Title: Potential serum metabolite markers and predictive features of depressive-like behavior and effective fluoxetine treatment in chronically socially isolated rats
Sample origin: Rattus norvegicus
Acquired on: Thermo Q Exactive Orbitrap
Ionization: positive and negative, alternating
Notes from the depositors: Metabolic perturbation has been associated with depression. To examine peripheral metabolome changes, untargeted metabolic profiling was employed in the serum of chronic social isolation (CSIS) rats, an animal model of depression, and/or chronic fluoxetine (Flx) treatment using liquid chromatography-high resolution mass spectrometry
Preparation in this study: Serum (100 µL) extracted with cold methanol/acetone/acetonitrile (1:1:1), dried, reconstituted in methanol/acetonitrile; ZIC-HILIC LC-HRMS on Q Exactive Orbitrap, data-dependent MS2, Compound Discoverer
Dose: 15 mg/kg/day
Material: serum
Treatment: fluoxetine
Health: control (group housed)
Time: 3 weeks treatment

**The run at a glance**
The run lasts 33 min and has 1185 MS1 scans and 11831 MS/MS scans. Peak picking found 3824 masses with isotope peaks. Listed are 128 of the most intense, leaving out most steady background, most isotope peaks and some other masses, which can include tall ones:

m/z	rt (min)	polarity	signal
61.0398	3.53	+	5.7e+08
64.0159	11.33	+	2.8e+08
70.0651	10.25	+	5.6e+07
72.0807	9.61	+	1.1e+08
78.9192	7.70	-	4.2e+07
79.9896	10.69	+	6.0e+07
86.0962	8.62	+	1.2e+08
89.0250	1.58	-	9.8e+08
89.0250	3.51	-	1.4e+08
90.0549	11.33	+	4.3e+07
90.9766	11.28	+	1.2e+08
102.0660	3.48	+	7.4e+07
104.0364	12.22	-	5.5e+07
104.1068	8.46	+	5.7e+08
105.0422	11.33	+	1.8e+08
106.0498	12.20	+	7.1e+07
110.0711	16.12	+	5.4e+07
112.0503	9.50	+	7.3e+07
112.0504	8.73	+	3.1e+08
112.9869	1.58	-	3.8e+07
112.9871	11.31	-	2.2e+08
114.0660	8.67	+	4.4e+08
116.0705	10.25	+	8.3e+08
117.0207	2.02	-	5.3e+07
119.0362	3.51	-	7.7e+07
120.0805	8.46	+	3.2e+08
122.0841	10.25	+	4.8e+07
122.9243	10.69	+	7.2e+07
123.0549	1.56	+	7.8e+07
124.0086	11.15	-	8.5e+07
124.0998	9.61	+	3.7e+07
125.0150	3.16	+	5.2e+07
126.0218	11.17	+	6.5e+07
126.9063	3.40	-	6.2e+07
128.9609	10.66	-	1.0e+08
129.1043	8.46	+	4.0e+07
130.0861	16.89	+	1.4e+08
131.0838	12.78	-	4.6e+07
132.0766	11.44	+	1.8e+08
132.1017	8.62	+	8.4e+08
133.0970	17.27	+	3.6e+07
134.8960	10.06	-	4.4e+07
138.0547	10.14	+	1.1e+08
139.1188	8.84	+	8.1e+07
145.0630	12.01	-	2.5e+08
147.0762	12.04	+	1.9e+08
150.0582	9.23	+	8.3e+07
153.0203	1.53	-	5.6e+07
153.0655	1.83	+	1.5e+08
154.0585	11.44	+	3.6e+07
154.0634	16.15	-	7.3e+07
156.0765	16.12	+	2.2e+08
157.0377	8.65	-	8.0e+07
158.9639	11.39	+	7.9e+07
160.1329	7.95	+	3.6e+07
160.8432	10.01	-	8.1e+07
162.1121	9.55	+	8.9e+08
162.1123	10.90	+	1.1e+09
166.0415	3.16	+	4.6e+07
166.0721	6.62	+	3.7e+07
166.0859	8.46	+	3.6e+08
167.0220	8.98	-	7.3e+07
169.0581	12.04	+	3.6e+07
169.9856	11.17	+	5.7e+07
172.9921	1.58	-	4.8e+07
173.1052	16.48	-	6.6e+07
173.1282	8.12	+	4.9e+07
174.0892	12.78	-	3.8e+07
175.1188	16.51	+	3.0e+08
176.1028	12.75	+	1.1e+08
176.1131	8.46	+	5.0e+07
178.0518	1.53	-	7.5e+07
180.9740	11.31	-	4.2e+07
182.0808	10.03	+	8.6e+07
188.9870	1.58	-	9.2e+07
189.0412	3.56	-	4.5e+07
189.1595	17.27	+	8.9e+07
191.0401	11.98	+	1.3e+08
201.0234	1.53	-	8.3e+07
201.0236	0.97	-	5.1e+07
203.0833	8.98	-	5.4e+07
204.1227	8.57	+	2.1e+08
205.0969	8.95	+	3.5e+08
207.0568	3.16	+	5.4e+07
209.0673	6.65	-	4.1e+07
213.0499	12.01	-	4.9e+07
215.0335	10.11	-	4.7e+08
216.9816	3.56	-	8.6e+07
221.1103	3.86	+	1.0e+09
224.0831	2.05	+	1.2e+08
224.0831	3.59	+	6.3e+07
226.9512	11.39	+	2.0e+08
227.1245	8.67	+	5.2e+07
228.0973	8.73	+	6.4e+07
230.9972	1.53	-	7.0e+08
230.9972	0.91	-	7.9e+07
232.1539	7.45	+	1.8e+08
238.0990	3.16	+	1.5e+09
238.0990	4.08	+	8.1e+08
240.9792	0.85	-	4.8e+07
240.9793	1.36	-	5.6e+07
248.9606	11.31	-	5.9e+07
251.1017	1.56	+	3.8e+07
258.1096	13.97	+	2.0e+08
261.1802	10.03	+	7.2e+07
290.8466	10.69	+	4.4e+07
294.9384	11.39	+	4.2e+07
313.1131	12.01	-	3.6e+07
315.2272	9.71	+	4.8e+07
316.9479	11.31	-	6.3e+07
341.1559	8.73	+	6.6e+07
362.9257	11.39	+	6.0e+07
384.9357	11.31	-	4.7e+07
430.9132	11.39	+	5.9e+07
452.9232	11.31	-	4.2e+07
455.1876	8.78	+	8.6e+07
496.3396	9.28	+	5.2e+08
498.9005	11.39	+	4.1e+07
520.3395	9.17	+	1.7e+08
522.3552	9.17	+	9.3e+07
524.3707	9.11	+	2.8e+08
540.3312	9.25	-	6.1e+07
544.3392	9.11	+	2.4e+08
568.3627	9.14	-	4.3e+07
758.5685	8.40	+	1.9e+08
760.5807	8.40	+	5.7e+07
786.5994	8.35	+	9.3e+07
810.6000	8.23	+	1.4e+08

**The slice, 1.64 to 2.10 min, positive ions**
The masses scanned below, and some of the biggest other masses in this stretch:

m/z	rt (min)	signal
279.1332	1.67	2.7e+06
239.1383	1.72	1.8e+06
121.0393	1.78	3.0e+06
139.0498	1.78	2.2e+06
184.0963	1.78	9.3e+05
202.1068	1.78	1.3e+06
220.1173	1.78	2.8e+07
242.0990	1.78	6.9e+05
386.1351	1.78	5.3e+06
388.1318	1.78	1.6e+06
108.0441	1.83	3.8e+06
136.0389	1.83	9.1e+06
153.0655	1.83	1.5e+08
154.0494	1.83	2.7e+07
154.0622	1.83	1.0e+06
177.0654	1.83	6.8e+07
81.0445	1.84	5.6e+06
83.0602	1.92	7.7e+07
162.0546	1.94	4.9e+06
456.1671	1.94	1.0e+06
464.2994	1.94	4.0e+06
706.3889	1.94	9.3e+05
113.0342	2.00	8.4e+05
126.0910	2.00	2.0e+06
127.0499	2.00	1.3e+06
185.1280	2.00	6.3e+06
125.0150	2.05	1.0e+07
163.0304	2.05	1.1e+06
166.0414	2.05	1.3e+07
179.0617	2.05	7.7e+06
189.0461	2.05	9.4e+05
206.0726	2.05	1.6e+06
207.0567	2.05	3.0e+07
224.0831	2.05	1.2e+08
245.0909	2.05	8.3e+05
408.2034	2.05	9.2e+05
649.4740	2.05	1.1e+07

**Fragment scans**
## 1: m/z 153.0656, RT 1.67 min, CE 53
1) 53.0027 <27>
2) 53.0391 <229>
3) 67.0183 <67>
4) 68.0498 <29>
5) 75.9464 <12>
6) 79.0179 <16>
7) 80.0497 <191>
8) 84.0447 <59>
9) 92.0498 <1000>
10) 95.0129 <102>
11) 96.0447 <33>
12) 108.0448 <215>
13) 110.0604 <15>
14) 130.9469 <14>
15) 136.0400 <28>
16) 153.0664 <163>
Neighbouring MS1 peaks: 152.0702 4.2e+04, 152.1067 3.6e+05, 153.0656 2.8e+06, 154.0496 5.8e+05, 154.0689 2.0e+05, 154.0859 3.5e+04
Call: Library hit: Cn1ccc(=O)c(C(=N)O)c1; C7H8N2O2; [M+H]+. Class: Organoheterocyclic compounds / Pyridines and derivatives.

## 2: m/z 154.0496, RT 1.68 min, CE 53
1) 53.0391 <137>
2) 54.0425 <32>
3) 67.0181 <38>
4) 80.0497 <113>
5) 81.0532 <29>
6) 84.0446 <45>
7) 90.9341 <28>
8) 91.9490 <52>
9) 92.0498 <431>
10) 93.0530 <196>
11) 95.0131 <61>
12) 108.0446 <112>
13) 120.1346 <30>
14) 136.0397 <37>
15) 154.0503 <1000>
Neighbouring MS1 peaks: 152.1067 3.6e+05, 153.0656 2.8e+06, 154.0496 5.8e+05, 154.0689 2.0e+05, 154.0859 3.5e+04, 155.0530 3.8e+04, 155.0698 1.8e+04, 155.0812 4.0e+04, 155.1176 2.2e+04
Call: C7H8NO3+; most likely C7H7NO3 as [M+H]+. No structure assigned. Confidence 0.98. Likely class: Pyridines and derivatives.
Ranked candidates for C7H7NO3 [M+H]+: 1-methyl-4-oxopyridine-3-carboxylic acid, Cn1ccc(=O)c(C(=O)O)c1 (24%); 4-Hydroxy-6-methylnicotinic acid, Cc1cc(=O)c(C(=O)O)c[nH]1 (6%); other (70%)

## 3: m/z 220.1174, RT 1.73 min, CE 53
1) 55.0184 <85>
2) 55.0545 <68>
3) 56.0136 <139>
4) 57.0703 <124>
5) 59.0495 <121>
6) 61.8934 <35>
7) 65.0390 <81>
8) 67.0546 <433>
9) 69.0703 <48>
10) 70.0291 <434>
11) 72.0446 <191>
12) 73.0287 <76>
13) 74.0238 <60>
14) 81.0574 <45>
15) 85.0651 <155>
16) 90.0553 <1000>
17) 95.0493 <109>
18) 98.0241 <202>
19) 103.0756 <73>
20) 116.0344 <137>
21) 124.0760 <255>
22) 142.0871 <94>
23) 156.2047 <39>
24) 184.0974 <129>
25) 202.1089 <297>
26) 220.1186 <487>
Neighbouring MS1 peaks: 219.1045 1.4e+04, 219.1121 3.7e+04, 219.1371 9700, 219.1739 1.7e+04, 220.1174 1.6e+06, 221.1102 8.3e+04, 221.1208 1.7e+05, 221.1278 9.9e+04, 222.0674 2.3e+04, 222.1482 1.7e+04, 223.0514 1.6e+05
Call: [M+H]+ of pantothenic acid (C9H17NO5); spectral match. CC(C)(CO)C(O)C(=O)NCCC(=O)O. Belongs to Organic oxygen compounds / Organooxygen compounds.

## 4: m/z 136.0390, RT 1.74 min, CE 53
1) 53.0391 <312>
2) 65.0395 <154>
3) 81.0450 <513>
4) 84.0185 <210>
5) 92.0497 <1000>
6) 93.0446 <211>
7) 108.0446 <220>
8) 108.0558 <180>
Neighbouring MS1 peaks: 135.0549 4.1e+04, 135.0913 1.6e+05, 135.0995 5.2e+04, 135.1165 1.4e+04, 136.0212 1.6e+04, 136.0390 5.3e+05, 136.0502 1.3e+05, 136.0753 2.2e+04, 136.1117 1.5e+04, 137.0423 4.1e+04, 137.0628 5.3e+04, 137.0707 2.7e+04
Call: Elutes with scan 1, and together they fit one molecule, C7H8N2O2, as [M+H]+ there and [M+H-NH3]+ here. That would make the ion C7H6NO2+.
Ranked candidates for C7H5NO2 [M+H]+: 1-azacyclohepta-5,7-dien-2-yne-4-carboxylic acid, O=C(O)C1C#CN=CC=C1 (11%); [1,2]dioxino[4,3-c]pyridine, C1=Cc2cnccc2OO1 (4%); other (85%)

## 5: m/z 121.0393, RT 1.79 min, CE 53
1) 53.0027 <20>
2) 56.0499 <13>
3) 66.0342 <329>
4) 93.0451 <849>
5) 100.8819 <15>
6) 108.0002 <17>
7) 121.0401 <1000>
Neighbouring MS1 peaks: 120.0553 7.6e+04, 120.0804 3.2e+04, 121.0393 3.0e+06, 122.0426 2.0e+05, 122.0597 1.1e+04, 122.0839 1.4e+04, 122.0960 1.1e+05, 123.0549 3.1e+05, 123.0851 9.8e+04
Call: Composition C6H5N2O+; not identified further. Confidence 1.00.

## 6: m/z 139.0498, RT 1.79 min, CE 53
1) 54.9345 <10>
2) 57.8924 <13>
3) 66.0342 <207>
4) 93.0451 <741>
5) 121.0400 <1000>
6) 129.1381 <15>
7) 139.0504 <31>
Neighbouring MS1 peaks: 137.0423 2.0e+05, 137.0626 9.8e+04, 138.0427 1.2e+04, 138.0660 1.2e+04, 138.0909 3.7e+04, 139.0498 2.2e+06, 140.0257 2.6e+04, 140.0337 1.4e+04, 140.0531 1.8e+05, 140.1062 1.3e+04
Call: Precursor loses H2O to 121.0400, CH2O2 to 93.0451. Likely Urocanic acid, O=C(O)C=Cc1cnc[nH]1 or a close isomer (C6H6N2O2, [M+H]+). Confidence 0.72. Likely class: Azoles.
Ranked candidates for C6H6N2O2 [M+H]+: Urocanic acid, O=C(O)C=Cc1cnc[nH]1 (39%); other (61%)

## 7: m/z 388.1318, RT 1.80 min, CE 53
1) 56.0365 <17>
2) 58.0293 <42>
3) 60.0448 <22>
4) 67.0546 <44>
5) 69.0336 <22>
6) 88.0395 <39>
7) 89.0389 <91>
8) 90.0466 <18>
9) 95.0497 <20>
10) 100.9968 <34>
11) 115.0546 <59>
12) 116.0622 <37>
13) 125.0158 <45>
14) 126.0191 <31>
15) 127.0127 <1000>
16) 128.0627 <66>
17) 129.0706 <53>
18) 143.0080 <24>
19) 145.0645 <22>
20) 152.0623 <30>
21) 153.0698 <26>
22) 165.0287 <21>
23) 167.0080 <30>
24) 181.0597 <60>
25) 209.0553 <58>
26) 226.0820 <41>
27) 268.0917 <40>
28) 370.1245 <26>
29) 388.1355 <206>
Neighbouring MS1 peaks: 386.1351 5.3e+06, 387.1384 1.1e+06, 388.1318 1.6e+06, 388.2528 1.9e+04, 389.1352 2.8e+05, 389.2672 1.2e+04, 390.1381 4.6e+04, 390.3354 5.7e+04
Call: Unknown.

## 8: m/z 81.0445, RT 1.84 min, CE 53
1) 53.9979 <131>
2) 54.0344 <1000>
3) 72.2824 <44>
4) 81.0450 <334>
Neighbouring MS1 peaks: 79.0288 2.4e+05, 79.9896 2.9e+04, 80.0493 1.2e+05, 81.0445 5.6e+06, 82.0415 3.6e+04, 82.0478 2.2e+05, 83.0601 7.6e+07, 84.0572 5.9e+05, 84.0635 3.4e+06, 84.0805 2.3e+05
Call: Precursor loses HCN to 54.0344. C4H5N2+; most likely C4H4N2 as [M+H]+. No structure assigned. Confidence 0.88.
Ranked candidates for C4H4N2 [M+H]+: Pyrimidine, c1cncnc1 (29%); Pyridazine, c1ccnnc1 (7%); Pyrazine, c1cnccn1 (7%); other (57%)

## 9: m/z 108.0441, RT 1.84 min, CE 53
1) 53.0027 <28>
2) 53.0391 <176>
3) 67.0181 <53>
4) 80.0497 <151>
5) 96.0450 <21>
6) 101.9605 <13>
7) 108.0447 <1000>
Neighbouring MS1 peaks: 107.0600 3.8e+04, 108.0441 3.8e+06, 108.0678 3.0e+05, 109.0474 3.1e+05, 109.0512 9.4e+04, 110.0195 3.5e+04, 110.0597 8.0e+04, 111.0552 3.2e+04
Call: Appears at about the same time as scan 1, whose fragments include this mass, so it may be a piece formed before the scan. Going by this scan only: Composition C6H6NO+; not identified further. May be an in-source fragment. Confidence 0.99.

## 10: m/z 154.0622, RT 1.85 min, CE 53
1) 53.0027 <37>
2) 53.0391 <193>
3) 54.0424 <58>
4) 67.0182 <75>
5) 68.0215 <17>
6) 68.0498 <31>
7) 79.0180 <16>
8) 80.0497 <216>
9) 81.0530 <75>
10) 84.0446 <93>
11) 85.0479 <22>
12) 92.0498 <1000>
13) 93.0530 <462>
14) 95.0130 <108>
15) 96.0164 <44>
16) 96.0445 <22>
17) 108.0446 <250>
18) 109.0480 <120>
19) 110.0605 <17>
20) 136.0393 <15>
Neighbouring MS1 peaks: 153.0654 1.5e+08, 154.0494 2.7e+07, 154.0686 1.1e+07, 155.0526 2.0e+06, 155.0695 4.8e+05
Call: Fragments: 80.0497 C5H6N+, 53.0391 C4H5+. Tentative composition C6H8N3O2+. The spectrum may be mixed.

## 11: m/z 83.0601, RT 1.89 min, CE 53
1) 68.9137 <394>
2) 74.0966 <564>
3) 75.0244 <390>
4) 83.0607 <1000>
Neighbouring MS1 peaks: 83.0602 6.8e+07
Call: Tentative composition C4H7N2+. Much of the strong signal is not assigned to this ion.

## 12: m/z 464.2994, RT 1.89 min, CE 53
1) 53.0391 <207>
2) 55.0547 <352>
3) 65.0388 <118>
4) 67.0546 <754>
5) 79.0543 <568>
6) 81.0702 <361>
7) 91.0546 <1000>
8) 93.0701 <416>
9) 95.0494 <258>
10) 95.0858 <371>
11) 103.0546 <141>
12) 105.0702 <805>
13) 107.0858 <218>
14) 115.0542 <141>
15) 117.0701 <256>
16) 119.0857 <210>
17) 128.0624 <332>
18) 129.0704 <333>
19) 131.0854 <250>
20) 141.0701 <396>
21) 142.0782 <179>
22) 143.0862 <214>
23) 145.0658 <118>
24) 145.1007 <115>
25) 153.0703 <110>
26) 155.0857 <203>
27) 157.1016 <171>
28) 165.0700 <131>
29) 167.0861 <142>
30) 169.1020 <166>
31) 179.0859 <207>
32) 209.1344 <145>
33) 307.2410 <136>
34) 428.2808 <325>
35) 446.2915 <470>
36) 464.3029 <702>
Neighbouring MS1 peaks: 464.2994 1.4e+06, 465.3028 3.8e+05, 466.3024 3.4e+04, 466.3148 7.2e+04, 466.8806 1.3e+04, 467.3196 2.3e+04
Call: Composition C26H42NO6+; not identified further. Confidence 0.93.

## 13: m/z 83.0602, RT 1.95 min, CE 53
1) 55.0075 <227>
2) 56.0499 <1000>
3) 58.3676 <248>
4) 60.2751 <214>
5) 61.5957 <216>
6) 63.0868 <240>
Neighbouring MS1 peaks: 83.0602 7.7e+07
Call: Precursor loses HCN to 56.0499. C4H7N2+; most likely C4H6N2 as [M+H]+. No structure assigned. Much of the strong signal is not assigned to this ion.

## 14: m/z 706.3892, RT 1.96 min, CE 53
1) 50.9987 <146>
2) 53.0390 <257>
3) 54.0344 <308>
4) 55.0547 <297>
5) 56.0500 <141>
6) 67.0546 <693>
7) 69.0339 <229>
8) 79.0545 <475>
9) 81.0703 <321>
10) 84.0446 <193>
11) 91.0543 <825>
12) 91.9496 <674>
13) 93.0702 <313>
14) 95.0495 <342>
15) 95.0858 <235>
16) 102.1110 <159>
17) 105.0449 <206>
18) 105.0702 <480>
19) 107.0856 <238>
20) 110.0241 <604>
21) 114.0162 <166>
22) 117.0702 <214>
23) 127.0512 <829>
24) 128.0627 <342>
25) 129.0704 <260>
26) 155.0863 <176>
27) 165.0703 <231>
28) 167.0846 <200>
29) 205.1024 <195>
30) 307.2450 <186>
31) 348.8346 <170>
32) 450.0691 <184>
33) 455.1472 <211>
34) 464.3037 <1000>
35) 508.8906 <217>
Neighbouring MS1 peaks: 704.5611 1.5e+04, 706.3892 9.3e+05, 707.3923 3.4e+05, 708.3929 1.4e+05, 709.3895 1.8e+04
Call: Formula candidates: C36H56N3O11+, score 0.19.

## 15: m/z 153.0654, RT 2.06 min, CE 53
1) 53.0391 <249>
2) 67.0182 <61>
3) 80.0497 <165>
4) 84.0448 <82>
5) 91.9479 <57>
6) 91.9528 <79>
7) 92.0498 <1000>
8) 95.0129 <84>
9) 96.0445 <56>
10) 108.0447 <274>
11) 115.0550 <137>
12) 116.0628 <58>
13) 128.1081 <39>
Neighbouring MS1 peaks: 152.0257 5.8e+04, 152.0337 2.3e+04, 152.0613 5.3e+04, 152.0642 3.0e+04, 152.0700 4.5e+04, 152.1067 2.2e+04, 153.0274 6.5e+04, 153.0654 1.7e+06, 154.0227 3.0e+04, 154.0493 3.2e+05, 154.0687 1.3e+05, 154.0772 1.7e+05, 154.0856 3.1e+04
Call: Fragment formulas: 108.0447 C6H6NO+, 92.0498 C6H6N+, 80.0497 C5H6N+, 53.0391 C4H5+. [M+H]+ of C7H8N2O2; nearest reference Cn1ccc(=O)c(C(=N)O)c1, or a close isomer. Class: Pyridines and derivatives.

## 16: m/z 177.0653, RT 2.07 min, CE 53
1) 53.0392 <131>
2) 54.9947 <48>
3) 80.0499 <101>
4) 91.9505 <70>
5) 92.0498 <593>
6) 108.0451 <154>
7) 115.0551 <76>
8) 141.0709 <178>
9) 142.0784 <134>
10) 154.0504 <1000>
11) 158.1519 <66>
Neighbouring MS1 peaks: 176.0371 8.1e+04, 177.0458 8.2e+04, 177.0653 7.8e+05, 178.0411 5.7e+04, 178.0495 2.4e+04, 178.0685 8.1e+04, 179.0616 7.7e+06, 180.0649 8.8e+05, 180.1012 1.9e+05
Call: Tentative composition C9H9N2O2+. Much of the strong signal is not assigned to this ion.

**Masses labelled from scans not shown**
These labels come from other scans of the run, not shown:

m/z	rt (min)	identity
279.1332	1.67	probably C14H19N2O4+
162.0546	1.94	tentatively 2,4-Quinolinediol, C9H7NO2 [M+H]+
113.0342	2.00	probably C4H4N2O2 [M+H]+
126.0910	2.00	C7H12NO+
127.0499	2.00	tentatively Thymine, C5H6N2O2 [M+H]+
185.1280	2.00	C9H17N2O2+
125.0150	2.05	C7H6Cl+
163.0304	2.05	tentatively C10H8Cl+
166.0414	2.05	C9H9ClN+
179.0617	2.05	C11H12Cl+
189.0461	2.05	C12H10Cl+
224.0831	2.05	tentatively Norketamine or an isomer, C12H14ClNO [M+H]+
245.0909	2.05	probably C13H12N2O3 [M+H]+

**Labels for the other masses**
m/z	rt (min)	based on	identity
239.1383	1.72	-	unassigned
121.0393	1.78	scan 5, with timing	probably [M+H-H2O]+ of the molecule that gives 139.0498 (likely Urocanic acid or an isomer)
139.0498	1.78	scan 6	likely Urocanic acid or an isomer, C6H6N2O2 [M+H]+
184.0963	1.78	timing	probably [M+H-2H2O]+ of the molecule that gives 220.1173 (putatively pantothenic acid)
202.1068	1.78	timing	probably [M+H-H2O]+ of the molecule that gives 220.1173 (putatively pantothenic acid)
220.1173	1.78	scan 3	putatively pantothenic acid, C9H17NO5 [M+H]+
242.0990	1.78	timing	probably [M+Na]+ of the molecule that gives 220.1173 (putatively pantothenic acid)
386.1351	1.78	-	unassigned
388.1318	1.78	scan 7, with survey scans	probably an isotope peak of 386.1351
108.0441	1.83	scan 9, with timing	C6H6NO+, probably an in-source fragment of the molecule that gives 153.0655 (putatively Cn1ccc(=O)c(C(=N)O)c1)
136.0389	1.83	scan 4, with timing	probably [M+H-NH3]+ of the molecule that gives 153.0655 (putatively Cn1ccc(=O)c(C(=N)O)c1)
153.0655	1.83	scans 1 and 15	putatively Cn1ccc(=O)c(C(=N)O)c1, C7H8N2O2 [M+H]+
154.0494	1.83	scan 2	probably C7H7NO3 [M+H]+
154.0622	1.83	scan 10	tentatively C6H8N3O2+ (the spectrum may be mixed)
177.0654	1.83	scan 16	tentatively C9H9N2O2+ (the spectrum may be mixed)
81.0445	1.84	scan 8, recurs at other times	probably C4H4N2 [M+H]+ (perhaps background, or a peak's tail)
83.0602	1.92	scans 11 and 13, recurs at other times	probably C4H6N2 [M+H]+ (the spectrum may be mixed) (perhaps background, or a peak's tail)
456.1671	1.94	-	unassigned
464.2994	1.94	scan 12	C26H42NO6+
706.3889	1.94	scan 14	unassigned
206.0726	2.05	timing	probably [M+H-H2O]+ of the molecule that gives 224.0831 (tentatively Norketamine or an isomer)
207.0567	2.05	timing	probably [M+H-NH3]+ of the molecule that gives 224.0831 (tentatively Norketamine or an isomer)
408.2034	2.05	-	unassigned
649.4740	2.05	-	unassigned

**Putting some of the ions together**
- At 1.78 min, 4 masses probably come from one molecule, putatively pantothenic acid (C9H17NO5): 220.1173 [M+H]+, 242.0990 [M+Na]+, 202.1068 [M+H-H2O]+ and 184.0963 [M+H-2H2O]+.
- At 1.78 min, 2 masses probably come from one molecule, likely Urocanic acid or an isomer (C6H6N2O2): 139.0498 [M+H]+ and 121.0393 [M+H-H2O]+.
- At 1.83 min, 3 masses probably come from one molecule, putatively Cn1ccc(=O)c(C(=N)O)c1 (C7H8N2O2): 153.0655 [M+H]+, 136.0389 [M+H-NH3]+ and 108.0441 fragment.
- At 2.05 min, 3 masses probably come from one molecule, tentatively Norketamine or an isomer (C12H14ClNO): 224.0831 [M+H]+, 206.0726 [M+H-H2O]+ and 207.0567 [M+H-NH3]+.